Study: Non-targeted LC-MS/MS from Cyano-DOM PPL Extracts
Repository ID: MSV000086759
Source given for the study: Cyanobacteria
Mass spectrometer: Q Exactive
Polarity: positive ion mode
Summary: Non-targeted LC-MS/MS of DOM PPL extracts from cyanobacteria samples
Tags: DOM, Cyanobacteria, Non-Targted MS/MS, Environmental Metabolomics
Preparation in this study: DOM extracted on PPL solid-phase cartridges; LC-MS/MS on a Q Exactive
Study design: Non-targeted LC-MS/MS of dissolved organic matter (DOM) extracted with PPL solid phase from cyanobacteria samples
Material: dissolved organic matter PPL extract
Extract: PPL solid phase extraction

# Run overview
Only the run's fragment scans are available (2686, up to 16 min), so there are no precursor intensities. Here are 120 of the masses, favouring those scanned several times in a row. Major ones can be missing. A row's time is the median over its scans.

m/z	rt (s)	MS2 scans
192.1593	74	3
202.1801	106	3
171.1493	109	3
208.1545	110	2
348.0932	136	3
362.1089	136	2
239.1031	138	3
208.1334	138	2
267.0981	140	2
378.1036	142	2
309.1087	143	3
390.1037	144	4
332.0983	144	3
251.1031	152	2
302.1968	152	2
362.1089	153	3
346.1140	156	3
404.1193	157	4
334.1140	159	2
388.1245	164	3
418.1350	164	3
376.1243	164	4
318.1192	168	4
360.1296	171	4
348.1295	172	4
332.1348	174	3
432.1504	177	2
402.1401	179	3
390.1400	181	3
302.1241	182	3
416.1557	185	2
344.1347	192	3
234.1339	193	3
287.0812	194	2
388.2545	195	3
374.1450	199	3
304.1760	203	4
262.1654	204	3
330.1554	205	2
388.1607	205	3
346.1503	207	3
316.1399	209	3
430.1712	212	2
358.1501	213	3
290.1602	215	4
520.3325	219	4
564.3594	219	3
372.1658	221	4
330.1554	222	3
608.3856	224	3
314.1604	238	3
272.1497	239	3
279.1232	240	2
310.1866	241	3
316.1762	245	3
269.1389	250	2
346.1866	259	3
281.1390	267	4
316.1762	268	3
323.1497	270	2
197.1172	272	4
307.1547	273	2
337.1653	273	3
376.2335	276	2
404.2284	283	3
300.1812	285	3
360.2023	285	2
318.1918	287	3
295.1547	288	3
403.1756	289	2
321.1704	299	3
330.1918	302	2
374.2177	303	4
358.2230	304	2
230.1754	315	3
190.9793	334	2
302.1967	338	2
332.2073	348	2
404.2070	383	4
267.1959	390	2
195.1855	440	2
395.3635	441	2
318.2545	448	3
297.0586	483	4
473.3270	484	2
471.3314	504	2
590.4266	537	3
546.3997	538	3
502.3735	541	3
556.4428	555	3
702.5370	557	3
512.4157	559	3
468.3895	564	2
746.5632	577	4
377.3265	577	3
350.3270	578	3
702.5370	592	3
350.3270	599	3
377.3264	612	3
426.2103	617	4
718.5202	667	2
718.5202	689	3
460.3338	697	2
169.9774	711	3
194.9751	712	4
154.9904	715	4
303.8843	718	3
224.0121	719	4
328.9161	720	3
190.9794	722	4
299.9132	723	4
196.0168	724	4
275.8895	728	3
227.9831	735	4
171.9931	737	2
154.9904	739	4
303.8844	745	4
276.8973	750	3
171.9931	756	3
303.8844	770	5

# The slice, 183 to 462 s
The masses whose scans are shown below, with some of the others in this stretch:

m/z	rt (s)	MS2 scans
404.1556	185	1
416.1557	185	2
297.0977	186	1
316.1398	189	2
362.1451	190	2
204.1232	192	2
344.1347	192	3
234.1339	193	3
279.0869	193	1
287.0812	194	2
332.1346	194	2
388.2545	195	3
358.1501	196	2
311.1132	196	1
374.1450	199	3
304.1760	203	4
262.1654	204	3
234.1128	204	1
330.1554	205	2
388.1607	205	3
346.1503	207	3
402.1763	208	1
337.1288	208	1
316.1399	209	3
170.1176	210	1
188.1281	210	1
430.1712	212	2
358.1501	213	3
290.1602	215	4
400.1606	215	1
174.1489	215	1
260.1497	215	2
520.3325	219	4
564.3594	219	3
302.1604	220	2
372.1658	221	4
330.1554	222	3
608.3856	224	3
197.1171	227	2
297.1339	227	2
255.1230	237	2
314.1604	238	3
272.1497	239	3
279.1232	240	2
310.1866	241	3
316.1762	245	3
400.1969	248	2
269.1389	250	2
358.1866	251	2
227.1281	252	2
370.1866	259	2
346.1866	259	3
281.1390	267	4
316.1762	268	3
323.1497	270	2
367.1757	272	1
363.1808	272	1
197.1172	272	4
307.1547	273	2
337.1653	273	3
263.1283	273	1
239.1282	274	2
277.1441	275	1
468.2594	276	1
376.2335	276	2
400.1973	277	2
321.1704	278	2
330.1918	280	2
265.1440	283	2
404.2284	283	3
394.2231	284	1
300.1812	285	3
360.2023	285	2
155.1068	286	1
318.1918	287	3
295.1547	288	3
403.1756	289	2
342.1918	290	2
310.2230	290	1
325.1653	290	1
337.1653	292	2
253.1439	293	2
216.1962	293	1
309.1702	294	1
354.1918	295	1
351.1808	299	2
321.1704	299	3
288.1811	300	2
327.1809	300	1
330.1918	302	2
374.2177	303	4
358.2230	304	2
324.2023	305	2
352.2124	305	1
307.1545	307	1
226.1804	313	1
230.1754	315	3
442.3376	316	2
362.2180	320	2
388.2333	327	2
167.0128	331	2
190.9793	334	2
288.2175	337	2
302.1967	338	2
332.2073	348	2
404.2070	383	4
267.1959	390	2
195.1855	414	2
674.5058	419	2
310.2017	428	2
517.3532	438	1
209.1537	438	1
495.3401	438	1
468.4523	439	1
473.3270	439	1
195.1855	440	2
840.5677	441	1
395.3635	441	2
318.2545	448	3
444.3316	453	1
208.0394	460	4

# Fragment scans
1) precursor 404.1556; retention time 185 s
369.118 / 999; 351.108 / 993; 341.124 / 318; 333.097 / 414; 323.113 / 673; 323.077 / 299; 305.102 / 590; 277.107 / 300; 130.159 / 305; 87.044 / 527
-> Ion formula C17H26NO10+; adduct and structure open.
Fragment ions: 369.118: C17H21O9+ (loss of H2O + NH3); 351.108: C17H19O8+ (loss of 2 H2O + NH3); 341.124: C16H21O8+ (loss of CH5NO2); 333.097: C17H17O7+; 323.113: C16H19O7+; 323.077: C15H15O8+; 305.102: C16H17O6+; 277.107: C15H17O5+; 87.044: C4H7O2+

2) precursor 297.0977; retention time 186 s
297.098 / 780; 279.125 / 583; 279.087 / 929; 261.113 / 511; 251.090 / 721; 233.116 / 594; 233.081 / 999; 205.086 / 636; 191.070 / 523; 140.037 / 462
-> Ion formula C14H17O7+; adduct and structure open.
Fragment ions: 297.098: C14H17O7+ precursor; 279.087: C14H15O6+ (loss of H2O); 251.090: C13H15O5+ (loss of CH2O2); 233.081: C13H13O4+ (loss of CH2O2 + H2O); 205.086: C12H13O3+ (loss of C2H4O4); 191.070: C11H11O3+

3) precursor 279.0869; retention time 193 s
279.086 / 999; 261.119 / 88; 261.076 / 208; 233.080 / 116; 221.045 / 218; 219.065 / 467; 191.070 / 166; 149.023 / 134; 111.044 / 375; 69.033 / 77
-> Ion formula C14H15O6+; adduct and structure open.
Fragment ions: 279.086: C14H15O6+ precursor; 261.076: C14H13O5+ (loss of H2O); 233.080: C13H13O4+ (loss of CH2O2); 221.045: C11H9O5+ (loss of C3H6O); 219.065: C12H11O4+ (loss of C2H4O2); 191.070: C11H11O3+ (loss of C3H4O3); 149.023: C8H5O3+; 111.044: C6H7O2+; 69.033: C4H5O+

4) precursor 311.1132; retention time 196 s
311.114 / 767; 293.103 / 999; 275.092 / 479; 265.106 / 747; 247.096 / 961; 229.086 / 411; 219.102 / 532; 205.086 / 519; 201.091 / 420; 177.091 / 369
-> Ion formula C15H19O7+; adduct and structure open.
Fragment ions: 311.114: C15H19O7+ precursor; 293.103: C15H17O6+ (loss of H2O); 275.092: C15H15O5+ (loss of 2 H2O); 265.106: C14H17O5+ (loss of CH2O2); 247.096: C14H15O4+ (loss of CH2O2 + H2O); 229.086: C14H13O3+; 219.102: C13H15O3+ (loss of C2H4O4); 205.086: C12H13O3+; 201.091: C13H13O2+; 177.091: C11H13O2+

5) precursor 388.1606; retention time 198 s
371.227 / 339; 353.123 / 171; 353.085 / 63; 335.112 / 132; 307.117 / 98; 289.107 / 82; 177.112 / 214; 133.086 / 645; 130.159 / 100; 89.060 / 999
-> Likely formula C17H22O9 ([M+NH4]+, ion C17H26NO9+).
Fragment ions: 353.123: C17H21O8+ (loss of H2O + NH3); 335.112: C17H19O7+ (loss of 2 H2O + NH3); 307.117: C16H19O6+; 289.107: C16H17O5+; 177.112: C8H17O4+; 133.086: C6H13O3+; 89.060: C4H9O2+

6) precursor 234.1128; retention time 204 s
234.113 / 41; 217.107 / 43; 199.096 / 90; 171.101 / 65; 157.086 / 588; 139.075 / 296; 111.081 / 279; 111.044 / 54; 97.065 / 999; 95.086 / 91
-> Ion formula C13H16NO3+; adduct and structure open.
Fragment ions: 234.113: C13H16NO3+ precursor; 157.086: C8H13O3+ (loss of C5H3N); 139.075: C8H11O2+ (loss of C5H5NO); 111.081: C7H11O+; 111.044: C6H7O2+; 97.065: C6H9O+; 95.086: C7H11+

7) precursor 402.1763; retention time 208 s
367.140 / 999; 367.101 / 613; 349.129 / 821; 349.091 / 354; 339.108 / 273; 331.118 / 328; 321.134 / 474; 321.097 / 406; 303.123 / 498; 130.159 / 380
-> Ion formula C18H28NO9+; adduct and structure open.
Fragment ions: 367.140: C18H23O8+ (loss of H2O + NH3); 349.129: C18H21O7+ (loss of 2 H2O + NH3); 339.108: C16H19O8+; 331.118: C18H19O6+; 321.134: C17H21O6+; 321.097: C16H17O7+; 303.123: C17H19O5+

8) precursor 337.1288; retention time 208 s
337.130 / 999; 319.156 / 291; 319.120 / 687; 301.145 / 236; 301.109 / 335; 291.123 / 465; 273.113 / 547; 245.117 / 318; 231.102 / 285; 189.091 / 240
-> Ion formula C17H21O7+; adduct and structure open.
Fragment ions: 337.130: C17H21O7+ precursor; 319.120: C17H19O6+ (loss of H2O); 301.109: C17H17O5+ (loss of 2 H2O); 291.123: C16H19O5+ (loss of CH2O2); 273.113: C16H17O4+ (loss of CH2O2 + H2O); 245.117: C15H17O3+ (loss of C2H4O4); 231.102: C14H15O3+; 189.091: C12H13O2+

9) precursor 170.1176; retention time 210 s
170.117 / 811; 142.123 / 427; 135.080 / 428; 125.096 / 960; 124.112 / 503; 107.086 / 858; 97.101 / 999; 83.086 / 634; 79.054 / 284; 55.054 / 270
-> Ion formula C9H16NO2+; adduct and structure open.
Fragment ions: 170.117: C9H16NO2+ precursor; 142.123: C8H16NO+ (loss of CO); 135.080: C9H11O+ (loss of H2O + NH3); 125.096: C8H13O+ (loss of CH3NO); 124.112: C8H14N+ (loss of CH2O2); 107.086: C8H11+ (loss of CH5NO2); 97.101: C7H13+ (loss of C2H3NO2); 83.086: C6H11+ (loss of C3H5NO2); 79.054: C6H7+ (loss of C3H9NO2); 55.054: C4H7+

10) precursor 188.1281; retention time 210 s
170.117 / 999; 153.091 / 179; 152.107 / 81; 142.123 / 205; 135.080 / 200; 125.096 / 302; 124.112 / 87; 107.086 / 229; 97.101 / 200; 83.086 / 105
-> [M+H]+ of C9H17NO3; best candidate, uncertain: 9-amino-9-oxononanoic acid, NC(=O)CCCCCCCC(=O)O. Class: Fatty Acyls.
Candidates for C9H17NO3 [M+H]+, with the chance of each: 53% 9-amino-9-oxononanoic acid, NC(=O)CCCCCCCC(=O)O; 7% 8-amino-7-oxononanoic acid, CC(N)C(=O)CCCCCC(=O)O; 5% 8-amino-2-methyl-8-oxooctanoic acid, CC(CCCCCC(N)=O)C(=O)O; 35% something else
Fragment ions: 170.117: C9H16NO2+ (loss of H2O); 153.091: C9H13O2+ (loss of H2O + NH3); 152.107: C9H14NO+ (loss of 2 H2O); 142.123: C8H16NO+ (loss of CH2O2); 135.080: C9H11O+ (loss of 2 H2O + NH3); 125.096: C8H13O+ (loss of CH5NO2); 124.112: C8H14N+ (loss of CH2O2 + H2O); 107.086: C8H11+; 97.101: C7H13+ (loss of C2H5NO3); 83.086: C6H11+

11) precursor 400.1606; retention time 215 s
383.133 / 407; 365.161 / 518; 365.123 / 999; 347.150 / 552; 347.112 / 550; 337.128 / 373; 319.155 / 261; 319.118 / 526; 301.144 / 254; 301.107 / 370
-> Ion formula C18H26NO9+; adduct and structure open.
Fragment ions: 383.133: C18H23O9+ (loss of NH3); 365.123: C18H21O8+ (loss of H2O + NH3); 347.112: C18H19O7+ (loss of 2 H2O + NH3); 337.128: C17H21O7+ (loss of CH5NO2); 319.118: C17H19O6+; 301.107: C17H17O5+

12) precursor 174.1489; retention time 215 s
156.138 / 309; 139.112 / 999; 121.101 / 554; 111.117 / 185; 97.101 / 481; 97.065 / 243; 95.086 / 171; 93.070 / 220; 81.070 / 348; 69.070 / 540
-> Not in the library, but it fragments like Allyl hexanoate (C=CCOC(=O)CCCCC) offset by +17.0265 = +H3N. (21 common, 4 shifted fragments) Ion formula C9H20NO2+. Probably ammonia added, most simply the ammonium adduct of the same compound; the site is not known. Treat the relationship as a lead only.
Fragment ions: 156.138: C9H18NO+ (loss of H2O); 139.112: C9H15O+ (loss of H2O + NH3); 121.101: C9H13+ (loss of 2 H2O + NH3); 111.117: C8H15+ (loss of CH5NO2); 97.101: C7H13+ (loss of C2H7NO2); 97.065: C6H9O+; 95.086: C7H11+; 93.070: C7H9+; 81.070: C6H9+; 69.070: C5H9+

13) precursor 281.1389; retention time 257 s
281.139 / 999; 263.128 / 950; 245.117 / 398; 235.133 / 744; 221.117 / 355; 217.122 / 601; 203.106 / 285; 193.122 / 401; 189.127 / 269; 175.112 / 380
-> Ion C15H21O5+; neutral C15H20O5, RDBE 6; structure open.
Fragment ions: 281.139: C15H21O5+ precursor; 263.128: C15H19O4+ (loss of H2O); 245.117: C15H17O3+ (loss of 2 H2O); 235.133: C14H19O3+ (loss of CH2O2); 221.117: C13H17O3+ (loss of C2H4O2); 217.122: C14H17O2+ (loss of CH2O2 + H2O); 203.106: C13H15O2+ (loss of C2H6O3); 193.122: C12H17O2+ (loss of C3H4O3); 189.127: C13H17O+ (loss of C2H4O4); 175.112: C12H15O+

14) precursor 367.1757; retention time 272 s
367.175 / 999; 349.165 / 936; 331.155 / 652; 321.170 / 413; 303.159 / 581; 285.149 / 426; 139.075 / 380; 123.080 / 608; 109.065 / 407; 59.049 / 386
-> Likely formula C19H26O7 ([M+H]+, ion C19H27O7+).
Fragment ions: 367.175: C19H27O7+ precursor; 349.165: C19H25O6+ (loss of H2O); 331.155: C19H23O5+ (loss of 2 H2O); 321.170: C18H25O5+ (loss of CH2O2); 303.159: C18H23O4+ (loss of CH2O2 + H2O); 285.149: C18H21O3+; 139.075: C8H11O2+; 123.080: C8H11O+; 109.065: C7H9O+; 59.049: C3H7O+

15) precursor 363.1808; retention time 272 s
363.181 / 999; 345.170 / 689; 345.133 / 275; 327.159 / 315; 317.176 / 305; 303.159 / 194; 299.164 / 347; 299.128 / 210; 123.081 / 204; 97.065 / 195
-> Likely formula C20H26O6 ([M+H]+, ion C20H27O6+).
Fragment ions: 363.181: C20H27O6+ precursor; 345.170: C20H25O5+ (loss of H2O); 327.159: C20H23O4+ (loss of 2 H2O); 317.176: C19H25O4+ (loss of CH2O2); 303.159: C18H23O4+ (loss of C2H4O2); 299.164: C19H23O3+ (loss of CH2O2 + H2O); 299.128: C18H19O4+; 123.081: C8H11O+; 97.065: C6H9O+

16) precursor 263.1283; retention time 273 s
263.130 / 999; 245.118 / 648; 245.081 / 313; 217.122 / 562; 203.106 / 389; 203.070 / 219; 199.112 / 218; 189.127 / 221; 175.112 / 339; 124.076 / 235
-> Ion formula C15H19O4+; adduct and structure open.
Fragment ions: 263.130: C15H19O4+ precursor; 245.118: C15H17O3+ (loss of H2O); 217.122: C14H17O2+ (loss of CH2O2); 203.106: C13H15O2+ (loss of C2H4O2); 203.070: C12H11O3+ (loss of C3H8O); 199.112: C14H15O+ (loss of CH2O2 + H2O); 189.127: C13H17O+ (loss of C2H2O3); 175.112: C12H15O+ (loss of C3H4O3)

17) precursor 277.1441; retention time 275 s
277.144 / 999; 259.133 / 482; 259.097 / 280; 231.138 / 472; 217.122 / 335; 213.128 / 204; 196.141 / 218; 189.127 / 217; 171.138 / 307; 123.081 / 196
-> Ion formula C16H21O4+; adduct and structure open.
Fragment ions: 277.144: C16H21O4+ precursor; 259.133: C16H19O3+ (loss of H2O); 231.138: C15H19O2+ (loss of CH2O2); 217.122: C14H17O2+ (loss of C2H4O2); 213.128: C15H17O+ (loss of CH2O2 + H2O); 189.127: C13H17O+ (loss of C3H4O3); 123.081: C8H11O+

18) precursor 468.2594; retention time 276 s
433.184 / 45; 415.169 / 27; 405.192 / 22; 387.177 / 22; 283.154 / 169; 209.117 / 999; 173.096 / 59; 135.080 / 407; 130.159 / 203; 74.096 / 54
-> Ion formula C24H38NO8+; adduct and structure open. Class: Benzene and substituted derivatives.
Fragment ions: 283.154: C15H23O5+; 209.117: C12H17O3+; 173.096: C12H13O+; 135.080: C9H11O+

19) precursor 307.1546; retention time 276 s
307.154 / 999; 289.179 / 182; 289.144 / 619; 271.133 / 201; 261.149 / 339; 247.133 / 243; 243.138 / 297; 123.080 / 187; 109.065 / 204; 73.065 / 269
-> Ion formula C17H23O5+; adduct and structure open.
Fragment ions: 307.154: C17H23O5+ precursor; 289.144: C17H21O4+ (loss of H2O); 271.133: C17H19O3+ (loss of 2 H2O); 261.149: C16H21O3+ (loss of CH2O2); 247.133: C15H19O3+ (loss of C2H4O2); 243.138: C16H19O2+ (loss of CH2O2 + H2O); 123.080: C8H11O+; 109.065: C7H9O+; 73.065: C4H9O+

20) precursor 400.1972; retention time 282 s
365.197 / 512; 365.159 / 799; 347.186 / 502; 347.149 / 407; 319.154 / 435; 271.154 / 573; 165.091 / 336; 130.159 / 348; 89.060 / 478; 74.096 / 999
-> Ion formula C19H30NO8+; adduct and structure open.
Fragment ions: 365.159: C19H25O7+ (loss of H2O + NH3); 347.149: C19H23O6+ (loss of 2 H2O + NH3); 319.154: C18H23O5+; 271.154: C14H23O5+; 165.091: C10H13O2+; 89.060: C4H9O2+

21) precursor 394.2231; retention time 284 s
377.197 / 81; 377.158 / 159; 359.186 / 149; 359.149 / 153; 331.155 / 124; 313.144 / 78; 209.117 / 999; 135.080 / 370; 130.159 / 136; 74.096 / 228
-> Ion formula C21H32NO6+; adduct and structure open. Class: Benzene and substituted derivatives.
Fragment ions: 377.197: C21H29O6+ (loss of NH3); 359.186: C21H27O5+ (loss of H2O + NH3); 331.155: C19H23O5+; 313.144: C19H21O4+; 209.117: C12H17O3+; 135.080: C9H11O+

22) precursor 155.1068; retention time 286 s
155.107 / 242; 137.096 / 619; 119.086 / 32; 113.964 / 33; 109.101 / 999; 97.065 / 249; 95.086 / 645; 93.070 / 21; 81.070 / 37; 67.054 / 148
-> Ion formula C9H15O2+; adduct and structure open.
Fragment ions: 155.107: C9H15O2+ precursor; 137.096: C9H13O+ (loss of H2O); 109.101: C8H13+ (loss of CH2O2); 97.065: C6H9O+ (loss of C3H6O); 95.086: C7H11+ (loss of C2H4O2); 67.054: C5H7+ (loss of C4H8O2)

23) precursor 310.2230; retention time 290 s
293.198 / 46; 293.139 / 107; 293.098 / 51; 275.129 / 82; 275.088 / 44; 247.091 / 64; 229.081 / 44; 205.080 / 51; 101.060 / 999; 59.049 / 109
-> Tentative composition C14H32NO6+.
Fragment ions: 101.060: C5H9O2+; 59.049: C3H7O+

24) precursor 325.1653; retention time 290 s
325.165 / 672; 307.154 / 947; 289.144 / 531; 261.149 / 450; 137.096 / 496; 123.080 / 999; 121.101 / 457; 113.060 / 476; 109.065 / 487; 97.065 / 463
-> Ion formula C17H25O6+; adduct and structure open.
Fragment ions: 325.165: C17H25O6+ precursor; 307.154: C17H23O5+ (loss of H2O); 289.144: C17H21O4+ (loss of 2 H2O); 261.149: C16H21O3+ (loss of CH2O2 + H2O); 137.096: C9H13O+; 123.080: C8H11O+; 121.101: C9H13+; 113.060: C6H9O2+; 109.065: C7H9O+; 97.065: C6H9O+

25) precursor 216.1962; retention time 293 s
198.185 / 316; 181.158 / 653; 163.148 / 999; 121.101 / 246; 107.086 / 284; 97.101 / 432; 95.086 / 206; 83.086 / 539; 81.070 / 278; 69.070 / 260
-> Ion formula C12H26NO2+; adduct and structure open.
Fragment ions: 198.185: C12H24NO+ (loss of H2O); 181.158: C12H21O+ (loss of H2O + NH3); 163.148: C12H19+ (loss of 2 H2O + NH3); 121.101: C9H13+; 107.086: C8H11+; 97.101: C7H13+; 95.086: C7H11+; 83.086: C6H11+; 81.070: C6H9+; 69.070: C5H9+

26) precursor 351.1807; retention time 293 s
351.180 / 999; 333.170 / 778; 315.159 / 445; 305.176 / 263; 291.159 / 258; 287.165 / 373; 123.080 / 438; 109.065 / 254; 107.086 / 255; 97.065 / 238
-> Ion formula C19H27O6+; adduct and structure open.
Fragment ions: 351.180: C19H27O6+ precursor; 333.170: C19H25O5+ (loss of H2O); 315.159: C19H23O4+ (loss of 2 H2O); 305.176: C18H25O4+ (loss of CH2O2); 291.159: C17H23O4+ (loss of C2H4O2); 287.165: C18H23O3+ (loss of CH2O2 + H2O); 123.080: C8H11O+; 109.065: C7H9O+; 107.086: C8H11+; 97.065: C6H9O+

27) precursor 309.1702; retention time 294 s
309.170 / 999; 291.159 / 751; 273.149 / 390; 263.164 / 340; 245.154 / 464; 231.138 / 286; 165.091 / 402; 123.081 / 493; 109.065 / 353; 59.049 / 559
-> Ion formula C17H25O5+; adduct and structure open.
Candidates for C17H24O5 [M+H]+, with the chance of each: 8% CC(=O)C1=C(C)C2CCC(C)C3CCC4(C)OOC23C(O1)O4; 3% C=CCC1C(=O)OC2OC3(C)CCC4C(C)CCC1C24OO3; 89% something else
Fragment ions: 309.170: C17H25O5+ precursor; 291.159: C17H23O4+ (loss of H2O); 273.149: C17H21O3+ (loss of 2 H2O); 263.164: C16H23O3+ (loss of CH2O2); 245.154: C16H21O2+ (loss of CH2O2 + H2O); 231.138: C15H19O2+ (loss of C2H6O3); 165.091: C10H13O2+; 123.081: C8H11O+; 109.065: C7H9O+; 59.049: C3H7O+

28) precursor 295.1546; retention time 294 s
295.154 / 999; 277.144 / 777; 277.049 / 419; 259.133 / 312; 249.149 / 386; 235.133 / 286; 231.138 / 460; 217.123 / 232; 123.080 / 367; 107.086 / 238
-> Tentative composition C16H23O5+.
Fragment ions: 295.154: C16H23O5+ precursor; 277.144: C16H21O4+ (loss of H2O); 259.133: C16H19O3+ (loss of 2 H2O); 249.149: C15H21O3+ (loss of CH2O2); 235.133: C14H19O3+ (loss of C2H4O2); 231.138: C15H19O2+ (loss of CH2O2 + H2O); 217.123: C14H17O2+ (loss of C2H6O3); 123.080: C8H11O+; 107.086: C8H11+

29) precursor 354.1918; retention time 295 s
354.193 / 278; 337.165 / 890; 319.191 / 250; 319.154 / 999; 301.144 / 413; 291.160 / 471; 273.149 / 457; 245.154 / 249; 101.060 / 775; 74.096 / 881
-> Ion formula C18H28NO6+; adduct and structure open.
Fragment ions: 354.193: C18H28NO6+ precursor; 337.165: C18H25O6+ (loss of NH3); 319.154: C18H23O5+ (loss of H2O + NH3); 301.144: C18H21O4+ (loss of 2 H2O + NH3); 291.160: C17H23O4+ (loss of CH5NO2); 273.149: C17H21O3+; 245.154: C16H21O2+; 101.060: C5H9O2+

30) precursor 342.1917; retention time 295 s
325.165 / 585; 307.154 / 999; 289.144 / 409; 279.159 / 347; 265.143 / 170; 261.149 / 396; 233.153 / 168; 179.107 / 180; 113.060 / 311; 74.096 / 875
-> Ion formula C17H28NO6+; adduct and structure open.
Fragment ions: 325.165: C17H25O6+ (loss of NH3); 307.154: C17H23O5+ (loss of H2O + NH3); 289.144: C17H21O4+ (loss of 2 H2O + NH3); 279.159: C16H23O4+ (loss of CH5NO2); 265.143: C15H21O4+ (loss of C2H7NO2); 261.149: C16H21O3+; 233.153: C15H21O2+; 179.107: C11H15O2+; 113.060: C6H9O2+

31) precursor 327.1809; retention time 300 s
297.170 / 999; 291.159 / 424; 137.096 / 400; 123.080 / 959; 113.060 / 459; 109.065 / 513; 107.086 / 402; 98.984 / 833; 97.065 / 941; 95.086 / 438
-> Ion formula C17H27O6+; adduct and structure open.
Fragment ions: 297.170: C16H25O5+ (loss of CH2O); 291.159: C17H23O4+ (loss of 2 H2O); 137.096: C9H13O+; 123.080: C8H11O+; 113.060: C6H9O2+; 109.065: C7H9O+; 107.086: C8H11+; 97.065: C6H9O+; 95.086: C7H11+

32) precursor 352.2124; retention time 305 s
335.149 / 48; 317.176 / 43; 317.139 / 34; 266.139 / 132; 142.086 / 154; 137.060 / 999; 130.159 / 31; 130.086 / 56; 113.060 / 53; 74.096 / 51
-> Ion formula C19H30NO5+; adduct and structure open.
Fragment ions: 317.176: C19H25O4+ (loss of H2O + NH3); 266.139: C14H20NO4+ (loss of C5H10O); 142.086: C7H12NO2+; 137.060: C8H9O2+; 130.086: C6H12NO2+; 113.060: C6H9O2+; 74.096: C4H12N+

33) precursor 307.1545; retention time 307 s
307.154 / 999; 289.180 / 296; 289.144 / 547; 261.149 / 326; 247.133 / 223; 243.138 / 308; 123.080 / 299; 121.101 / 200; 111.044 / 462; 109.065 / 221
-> Ion formula C17H23O5+; adduct and structure open.
Fragment ions: 307.154: C17H23O5+ precursor; 289.144: C17H21O4+ (loss of H2O); 261.149: C16H21O3+ (loss of CH2O2); 247.133: C15H19O3+ (loss of C2H4O2); 243.138: C16H19O2+ (loss of CH2O2 + H2O); 123.080: C8H11O+; 121.101: C9H13+; 111.044: C6H7O2+; 109.065: C7H9O+

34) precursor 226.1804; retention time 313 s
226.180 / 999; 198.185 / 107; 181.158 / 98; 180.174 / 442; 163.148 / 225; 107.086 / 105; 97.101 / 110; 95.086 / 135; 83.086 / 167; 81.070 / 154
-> Ion formula C13H24NO2+; adduct and structure open.
Fragment ions: 226.180: C13H24NO2+ precursor; 198.185: C12H24NO+ (loss of CO); 181.158: C12H21O+ (loss of CH3NO); 180.174: C12H22N+ (loss of CH2O2); 163.148: C12H19+ (loss of CH5NO2); 107.086: C8H11+; 97.101: C7H13+; 95.086: C7H11+; 83.086: C6H11+; 81.070: C6H9+

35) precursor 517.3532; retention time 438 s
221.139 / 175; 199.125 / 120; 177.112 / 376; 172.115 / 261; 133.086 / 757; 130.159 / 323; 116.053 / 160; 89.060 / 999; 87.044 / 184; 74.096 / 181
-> Likely formula C31H48O6 ([M+H]+, ion C31H49O6+). A better scan would help confirm this.
Fragment ions: 87.044: C4H7O2+

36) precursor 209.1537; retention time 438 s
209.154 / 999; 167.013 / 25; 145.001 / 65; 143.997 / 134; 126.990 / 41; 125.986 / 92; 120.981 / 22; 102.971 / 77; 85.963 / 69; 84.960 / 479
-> Tentative composition C13H21O2+. The call may need more than this one scan.

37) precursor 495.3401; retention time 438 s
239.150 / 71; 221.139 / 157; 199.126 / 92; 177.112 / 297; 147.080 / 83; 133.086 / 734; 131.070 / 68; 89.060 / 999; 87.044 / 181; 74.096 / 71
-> Small ions: 89.060 C4H9O2+, 87.044 C4H7O2+, 74.096 C4H12N+. Often a marker: 89.060 (polyethylene glycol unit); isomers are possible.

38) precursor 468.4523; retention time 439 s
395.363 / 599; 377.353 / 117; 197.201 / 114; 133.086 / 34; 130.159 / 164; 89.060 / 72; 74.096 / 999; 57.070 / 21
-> Formula candidates: C28H58N3O2+ 0.55. If right, neutral C28H57N3O2, [M+H]+. If C28H58N3O2+: assigned ions: 395.363 C24H47N2O2+, 197.201 C12H25N2+, 130.159 C8H20N+, 74.096 C4H12N+.

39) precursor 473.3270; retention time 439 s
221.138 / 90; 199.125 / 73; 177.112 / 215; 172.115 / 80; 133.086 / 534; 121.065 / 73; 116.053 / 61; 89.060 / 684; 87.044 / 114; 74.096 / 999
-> Likely formula C29H44O5 ([M+H]+, ion C29H45O5+).
Fragment ions: 121.065: C8H9O+; 87.044: C4H7O2+

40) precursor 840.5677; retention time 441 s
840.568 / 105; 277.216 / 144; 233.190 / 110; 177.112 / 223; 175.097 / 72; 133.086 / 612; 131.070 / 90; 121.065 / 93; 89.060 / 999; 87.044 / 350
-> Likely formula C42H78O15 ([M+NH4]+, ion C42H82NO15+).
Fragment ions: 840.568: C42H82NO15+ precursor; 277.216: C18H29O2+; 233.190: C16H25O+; 177.112: C8H17O4+; 175.097: C8H15O4+; 133.086: C6H13O3+; 131.070: C6H11O3+; 121.065: C8H9O+; 89.060: C4H9O2+; 87.044: C4H7O2+

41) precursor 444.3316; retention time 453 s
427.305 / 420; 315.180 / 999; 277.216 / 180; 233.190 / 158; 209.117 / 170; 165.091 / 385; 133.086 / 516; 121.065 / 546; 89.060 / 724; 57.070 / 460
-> Likely CC(C)(C)CC(C)(C)c1ccc(OCCOCCOCCOCCOCCO)cc1 (C24H42O6, [M+NH4]+).
Candidates for C24H42O6 [M+NH4]+, with the chance of each: 77% CC(C)(C)CC(C)(C)c1ccc(OCCOCCOCCOCCOCCO)cc1; 23% something else
Fragment ions: 427.305: C24H43O6+ (loss of NH3); 315.180: C16H27O6+; 233.190: C16H25O+; 209.117: C12H17O3+; 165.091: C10H13O2+; 121.065: C8H9O+; 57.070: C4H9+

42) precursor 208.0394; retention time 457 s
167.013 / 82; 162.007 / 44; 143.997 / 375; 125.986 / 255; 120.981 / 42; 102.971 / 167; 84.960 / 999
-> Likely calcium adduct ion: CaC7H10N3O2+.

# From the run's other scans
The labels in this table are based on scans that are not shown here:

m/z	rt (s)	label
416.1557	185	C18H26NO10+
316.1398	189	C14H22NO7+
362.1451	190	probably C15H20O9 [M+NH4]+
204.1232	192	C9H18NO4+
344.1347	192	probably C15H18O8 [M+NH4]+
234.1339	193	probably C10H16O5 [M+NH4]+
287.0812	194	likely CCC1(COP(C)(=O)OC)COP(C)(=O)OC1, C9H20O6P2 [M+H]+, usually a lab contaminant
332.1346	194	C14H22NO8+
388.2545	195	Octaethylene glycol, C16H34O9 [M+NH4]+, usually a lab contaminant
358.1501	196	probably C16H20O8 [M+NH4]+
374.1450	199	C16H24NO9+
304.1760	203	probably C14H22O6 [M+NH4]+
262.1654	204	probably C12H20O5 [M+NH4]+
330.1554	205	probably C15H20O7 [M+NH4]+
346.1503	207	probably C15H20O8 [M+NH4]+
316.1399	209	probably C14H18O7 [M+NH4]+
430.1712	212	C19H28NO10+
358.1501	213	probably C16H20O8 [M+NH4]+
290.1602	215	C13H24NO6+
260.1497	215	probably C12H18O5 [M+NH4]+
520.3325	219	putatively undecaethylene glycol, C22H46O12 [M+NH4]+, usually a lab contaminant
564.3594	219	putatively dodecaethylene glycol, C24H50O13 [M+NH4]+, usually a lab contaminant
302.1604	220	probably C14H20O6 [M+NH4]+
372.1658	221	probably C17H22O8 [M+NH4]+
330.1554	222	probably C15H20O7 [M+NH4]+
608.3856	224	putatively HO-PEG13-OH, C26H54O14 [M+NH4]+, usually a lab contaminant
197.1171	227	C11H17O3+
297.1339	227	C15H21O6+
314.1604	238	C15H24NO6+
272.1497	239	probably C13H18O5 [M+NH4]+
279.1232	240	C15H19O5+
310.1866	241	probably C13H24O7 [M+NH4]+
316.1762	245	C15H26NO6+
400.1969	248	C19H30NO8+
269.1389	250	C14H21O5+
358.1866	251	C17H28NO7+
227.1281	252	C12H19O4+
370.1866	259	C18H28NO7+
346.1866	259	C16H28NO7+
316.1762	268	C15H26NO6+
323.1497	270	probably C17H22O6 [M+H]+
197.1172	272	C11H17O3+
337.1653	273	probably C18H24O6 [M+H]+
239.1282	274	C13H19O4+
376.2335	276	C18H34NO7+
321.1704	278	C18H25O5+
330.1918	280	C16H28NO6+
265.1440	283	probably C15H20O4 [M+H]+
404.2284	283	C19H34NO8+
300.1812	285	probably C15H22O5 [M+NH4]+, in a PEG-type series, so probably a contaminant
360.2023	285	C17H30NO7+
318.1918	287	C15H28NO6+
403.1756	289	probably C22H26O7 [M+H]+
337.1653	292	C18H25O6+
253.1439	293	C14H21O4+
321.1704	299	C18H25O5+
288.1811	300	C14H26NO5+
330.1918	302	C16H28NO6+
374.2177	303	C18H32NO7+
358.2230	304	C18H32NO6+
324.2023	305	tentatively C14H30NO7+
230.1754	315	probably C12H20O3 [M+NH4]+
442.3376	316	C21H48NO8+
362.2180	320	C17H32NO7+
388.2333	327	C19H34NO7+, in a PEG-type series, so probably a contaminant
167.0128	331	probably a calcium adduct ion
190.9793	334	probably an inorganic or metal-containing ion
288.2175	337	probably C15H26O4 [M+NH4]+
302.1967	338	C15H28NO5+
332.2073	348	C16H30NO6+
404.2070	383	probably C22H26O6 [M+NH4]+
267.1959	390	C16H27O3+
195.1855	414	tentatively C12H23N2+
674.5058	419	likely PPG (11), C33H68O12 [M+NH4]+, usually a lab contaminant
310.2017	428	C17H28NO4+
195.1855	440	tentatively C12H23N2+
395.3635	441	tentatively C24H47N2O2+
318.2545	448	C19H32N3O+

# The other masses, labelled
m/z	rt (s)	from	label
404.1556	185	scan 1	C17H26NO10+
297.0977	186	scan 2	C14H17O7+
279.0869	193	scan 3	C14H15O6+
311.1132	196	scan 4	C15H19O7+
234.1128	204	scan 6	C13H16NO3+
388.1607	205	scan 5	probably C17H22O9 [M+NH4]+
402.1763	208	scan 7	C18H28NO9+
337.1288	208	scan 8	C17H21O7+
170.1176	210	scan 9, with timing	probably [M+H-H2O]+ of the molecule that gives 188.1281 (tentatively 9-amino-9-oxononanoic acid)
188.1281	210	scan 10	tentatively 9-amino-9-oxononanoic acid, C9H17NO3 [M+H]+
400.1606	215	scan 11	C18H26NO9+
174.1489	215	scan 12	C9H20NO2+
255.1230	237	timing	probably [M+H]+ of the molecule that gives 272.1497 (C13H18O5)
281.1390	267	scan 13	C15H21O5+
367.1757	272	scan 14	probably C19H26O7 [M+H]+
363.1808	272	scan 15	probably C20H26O6 [M+H]+
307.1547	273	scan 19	C17H23O5+
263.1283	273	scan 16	C15H19O4+
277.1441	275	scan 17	C16H21O4+
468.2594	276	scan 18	C24H38NO8+
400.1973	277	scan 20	C19H30NO8+
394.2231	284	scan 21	C21H32NO6+
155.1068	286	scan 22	C9H15O2+
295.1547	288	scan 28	tentatively C16H23O5+
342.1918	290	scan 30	C17H28NO6+
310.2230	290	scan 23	tentatively C14H32NO6+
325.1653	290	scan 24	C17H25O6+
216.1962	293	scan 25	C12H26NO2+
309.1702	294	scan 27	C17H25O5+
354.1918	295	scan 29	C18H28NO6+
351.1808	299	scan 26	C19H27O6+
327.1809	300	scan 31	C17H27O6+
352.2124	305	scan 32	C19H30NO5+
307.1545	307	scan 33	C17H23O5+
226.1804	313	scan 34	C13H24NO2+
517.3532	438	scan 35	probably C31H48O6 [M+H]+
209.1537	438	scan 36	tentatively C13H21O2+
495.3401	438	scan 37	unknown
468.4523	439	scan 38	unknown
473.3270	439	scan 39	probably C29H44O5 [M+H]+
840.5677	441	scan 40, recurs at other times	probably C42H78O15 [M+NH4]+ (perhaps background, or a peak's tail)
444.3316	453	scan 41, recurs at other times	likely CC(C)(C)CC(C)(C)c1ccc(OCCOCCOCCOCCOCCO)cc1, C24H42O6 [M+NH4]+, usually a lab contaminant (perhaps background, or a peak's tail)
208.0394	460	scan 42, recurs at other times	probably a calcium adduct ion (perhaps background, or a peak's tail)

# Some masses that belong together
- At 210 s, 2 masses probably come from one molecule, tentatively 9-amino-9-oxononanoic acid (C9H17NO3): 188.1281 [M+H]+ and 170.1176 [M+H-H2O]+.
- At 239 s, 2 masses probably come from one molecule, C13H18O5: 272.1497 [M+NH4]+ and 255.1230 [M+H]+.